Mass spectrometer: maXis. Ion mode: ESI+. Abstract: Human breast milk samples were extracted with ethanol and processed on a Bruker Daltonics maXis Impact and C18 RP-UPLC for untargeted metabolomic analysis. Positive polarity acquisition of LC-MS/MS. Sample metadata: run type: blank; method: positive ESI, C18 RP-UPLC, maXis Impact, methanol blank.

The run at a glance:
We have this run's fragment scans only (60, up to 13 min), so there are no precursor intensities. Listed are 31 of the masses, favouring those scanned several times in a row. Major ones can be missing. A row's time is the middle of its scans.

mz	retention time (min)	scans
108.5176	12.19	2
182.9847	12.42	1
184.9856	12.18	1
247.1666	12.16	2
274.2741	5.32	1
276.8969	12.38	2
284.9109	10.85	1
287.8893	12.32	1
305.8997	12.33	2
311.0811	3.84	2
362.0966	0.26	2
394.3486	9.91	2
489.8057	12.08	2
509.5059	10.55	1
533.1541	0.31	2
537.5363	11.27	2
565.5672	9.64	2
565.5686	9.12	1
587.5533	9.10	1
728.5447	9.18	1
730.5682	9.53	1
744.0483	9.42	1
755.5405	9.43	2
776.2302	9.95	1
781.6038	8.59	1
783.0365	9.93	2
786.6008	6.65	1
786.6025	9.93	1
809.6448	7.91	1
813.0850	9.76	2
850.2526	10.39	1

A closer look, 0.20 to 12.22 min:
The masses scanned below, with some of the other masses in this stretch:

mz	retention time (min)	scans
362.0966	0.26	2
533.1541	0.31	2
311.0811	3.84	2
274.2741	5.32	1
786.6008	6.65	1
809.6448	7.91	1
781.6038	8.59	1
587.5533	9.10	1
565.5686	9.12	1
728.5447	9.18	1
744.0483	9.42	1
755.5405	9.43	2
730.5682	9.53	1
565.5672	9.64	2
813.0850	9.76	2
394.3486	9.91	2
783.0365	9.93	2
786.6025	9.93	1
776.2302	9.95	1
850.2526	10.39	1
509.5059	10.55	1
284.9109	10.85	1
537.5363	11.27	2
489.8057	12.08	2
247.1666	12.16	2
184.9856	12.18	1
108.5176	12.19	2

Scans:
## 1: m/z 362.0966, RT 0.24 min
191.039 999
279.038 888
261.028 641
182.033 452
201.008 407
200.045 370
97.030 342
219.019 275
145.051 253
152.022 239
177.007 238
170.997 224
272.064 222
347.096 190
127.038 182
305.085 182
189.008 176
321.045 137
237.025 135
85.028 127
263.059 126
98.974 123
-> Precursor loses C6H10O5 to 200.045, C6H12O6 to 182.033. By mass alone: 85.028 C4H5O2+.

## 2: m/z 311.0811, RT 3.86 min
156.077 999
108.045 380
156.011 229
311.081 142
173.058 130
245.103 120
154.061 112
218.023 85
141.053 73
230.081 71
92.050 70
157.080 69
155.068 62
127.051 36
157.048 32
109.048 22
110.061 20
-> [M+H]+ of C12H14N4O4S, probably Sulfadimethoxine, COc1cc(NS(=O)(=O)c2ccc(N)cc2)nc(OC)n1. Estimated probability 0.78. Class: Benzene and substituted derivatives.
Peak assignments:
  92.050 C6H6N+
  108.045 C6H6NO+
  154.061 C6H8N3O2+
  156.011 C6H6NO2S+
  156.077 C6H10N3O2+
  173.058 C9H7N3O+•
  218.023 C6H8N3O4S+ loss of C6H7N
  245.103 C12H13N4O2+ loss of H2O2S
  311.081 precursor
Ranked candidates for C12H14N4O4S [M+H]+:
  Sulfadimethoxine, COc1cc(NS(=O)(=O)c2ccc(N)cc2)nc(OC)n1 (0.78)
  sulphamoprine, COc1cc(OC)nc(NS(=O)(=O)c2ccc(N)cc2)n1 (0.09)
  Sulfadoxine, COc1ncnc(NS(=O)(=O)c2ccc(N)cc2)c1OC (0.05)
  not listed (0.08)

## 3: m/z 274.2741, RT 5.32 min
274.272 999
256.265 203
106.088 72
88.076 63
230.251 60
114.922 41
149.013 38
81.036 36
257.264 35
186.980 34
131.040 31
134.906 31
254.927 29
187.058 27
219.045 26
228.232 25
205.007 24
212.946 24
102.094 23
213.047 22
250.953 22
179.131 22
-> Precursor loses C2H6O to 228.232. By mass alone: 88.076 C4H10NO+.

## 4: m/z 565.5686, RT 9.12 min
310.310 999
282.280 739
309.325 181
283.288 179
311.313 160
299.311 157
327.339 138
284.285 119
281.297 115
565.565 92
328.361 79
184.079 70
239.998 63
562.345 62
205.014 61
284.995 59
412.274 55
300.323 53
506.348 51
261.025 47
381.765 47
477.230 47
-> [M+H]+ of C36H72N2O2; probably N-[2-(hexadecanoylamino)ethyl]octadecanamide, CCCCCCCCCCCCCCCCCC(=O)NCCNC(=O)CCCCCCCCCCCCCCC or a near isomer. A better scan would help confirm this. Estimated probability 0.72.
Peak assignments:
  282.280 C18H36NO+
  309.325 C20H41N2+
  310.310 C20H40NO+
  327.339 C20H43N2O+
  565.565 precursor

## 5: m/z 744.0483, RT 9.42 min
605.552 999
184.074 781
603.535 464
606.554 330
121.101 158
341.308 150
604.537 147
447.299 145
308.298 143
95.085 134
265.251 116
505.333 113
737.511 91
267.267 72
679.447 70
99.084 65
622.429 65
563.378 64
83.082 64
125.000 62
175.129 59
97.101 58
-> By mass alone: 121.101 C9H13+, 97.101 C7H13+, 95.085 C7H11+.

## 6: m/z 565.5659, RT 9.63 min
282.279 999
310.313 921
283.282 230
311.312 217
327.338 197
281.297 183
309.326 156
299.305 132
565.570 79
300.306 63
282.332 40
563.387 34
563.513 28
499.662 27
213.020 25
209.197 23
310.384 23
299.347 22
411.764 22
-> Tentative composition C36H73N2O2+. This spectrum alone may not be enough to confirm it.

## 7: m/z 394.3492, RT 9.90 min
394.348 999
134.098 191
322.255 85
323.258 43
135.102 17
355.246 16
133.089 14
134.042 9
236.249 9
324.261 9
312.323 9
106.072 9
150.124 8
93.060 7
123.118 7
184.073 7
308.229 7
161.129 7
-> Ion formula C28H44N+; adduct and structure open. A better scan would help confirm this.

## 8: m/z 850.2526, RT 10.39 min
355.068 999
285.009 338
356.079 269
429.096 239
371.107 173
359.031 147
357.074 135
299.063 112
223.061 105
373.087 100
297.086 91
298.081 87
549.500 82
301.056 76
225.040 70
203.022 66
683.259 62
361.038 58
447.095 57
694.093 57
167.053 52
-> Reads as siloxane background ion. Estimated probability 0.95.

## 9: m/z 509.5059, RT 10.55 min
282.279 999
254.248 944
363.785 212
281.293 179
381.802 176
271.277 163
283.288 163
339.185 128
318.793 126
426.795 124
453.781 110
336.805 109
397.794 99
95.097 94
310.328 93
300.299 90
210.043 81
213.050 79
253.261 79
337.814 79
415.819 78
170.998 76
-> Tentative composition C32H65N2O2+. A better scan would help confirm this. Estimated probability 0.76.
Peak assignments:
  254.248 C16H32NO+
  282.279 C18H36NO+

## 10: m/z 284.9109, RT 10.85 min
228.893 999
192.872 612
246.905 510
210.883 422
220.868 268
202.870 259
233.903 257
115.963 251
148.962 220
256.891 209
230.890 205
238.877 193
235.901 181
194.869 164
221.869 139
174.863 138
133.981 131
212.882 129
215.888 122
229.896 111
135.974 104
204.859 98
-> Reads as inorganic or metal-containing ion. Estimated probability 0.80.

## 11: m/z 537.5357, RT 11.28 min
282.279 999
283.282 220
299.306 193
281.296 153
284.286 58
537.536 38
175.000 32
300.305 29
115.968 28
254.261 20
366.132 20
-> [M+H]+ of C34H68N2O2; a weak lead is N-[2-(hexadecanoylamino)ethyl]hexadecanamide, CCCCCCCCCCCCCCCC(=O)NCCNC(=O)CCCCCCCCCCCCCCC or something close to it. A better scan would help confirm this. Estimated probability 0.70.
Peak assignments:
  281.296 C18H37N2+
  282.279 C18H36NO+
  299.306 C18H39N2O+
  537.536 precursor

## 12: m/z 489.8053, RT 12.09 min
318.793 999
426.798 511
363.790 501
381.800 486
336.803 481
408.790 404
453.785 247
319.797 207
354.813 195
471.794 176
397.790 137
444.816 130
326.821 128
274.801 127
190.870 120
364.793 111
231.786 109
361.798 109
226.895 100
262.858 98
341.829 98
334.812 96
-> Reads as inorganic or metal-containing ion. Estimated probability 0.80.

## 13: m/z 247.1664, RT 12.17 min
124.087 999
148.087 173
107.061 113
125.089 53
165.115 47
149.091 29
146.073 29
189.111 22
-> Ion formula C12H19N6+; adduct and structure open. A better scan would help confirm this. Estimated probability 0.97.
Peak assignments:
  124.087 C6H10N3+
  148.087 C8H10N3+ loss of C4H9N3

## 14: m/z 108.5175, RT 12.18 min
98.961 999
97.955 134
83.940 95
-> Reads as inorganic or metal-containing ion. Estimated probability 0.80.

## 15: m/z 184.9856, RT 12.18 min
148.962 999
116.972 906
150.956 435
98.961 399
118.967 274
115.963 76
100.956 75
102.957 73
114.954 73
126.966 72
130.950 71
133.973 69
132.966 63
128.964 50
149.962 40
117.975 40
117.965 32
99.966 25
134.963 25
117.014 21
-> Reads as inorganic or metal-containing ion. Estimated probability 0.80.

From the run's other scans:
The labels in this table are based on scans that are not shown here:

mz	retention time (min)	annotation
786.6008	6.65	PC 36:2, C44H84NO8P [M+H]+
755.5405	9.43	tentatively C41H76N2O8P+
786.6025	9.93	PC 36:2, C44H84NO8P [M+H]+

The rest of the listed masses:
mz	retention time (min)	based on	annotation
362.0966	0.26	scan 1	not assigned
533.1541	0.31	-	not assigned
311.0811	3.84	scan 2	likely Sulfadimethoxine, C12H14N4O4S [M+H]+, often an added standard
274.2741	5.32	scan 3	not assigned
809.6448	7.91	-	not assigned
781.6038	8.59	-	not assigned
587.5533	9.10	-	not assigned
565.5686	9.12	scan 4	likely N-[2-(hexadecanoylamino)ethyl]octadecanamide or an isomer, C36H72N2O2 [M+H]+, usually a lab contaminant
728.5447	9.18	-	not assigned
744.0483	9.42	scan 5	not assigned
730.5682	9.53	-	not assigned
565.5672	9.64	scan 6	tentatively C36H73N2O2+
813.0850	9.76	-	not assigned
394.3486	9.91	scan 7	probably C28H44N+
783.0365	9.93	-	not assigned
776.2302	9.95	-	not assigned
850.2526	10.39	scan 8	probably a siloxane background ion
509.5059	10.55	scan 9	tentatively C32H65N2O2+
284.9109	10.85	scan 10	probably an inorganic or metal-containing ion
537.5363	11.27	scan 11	tentatively N-[2-(hexadecanoylamino)ethyl]hexadecanamide or an isomer, C34H68N2O2 [M+H]+, usually a lab contaminant
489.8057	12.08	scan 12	probably an inorganic or metal-containing ion
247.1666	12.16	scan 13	probably C12H19N6+
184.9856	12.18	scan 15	probably an inorganic or metal-containing ion
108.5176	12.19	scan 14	probably an inorganic or metal-containing ion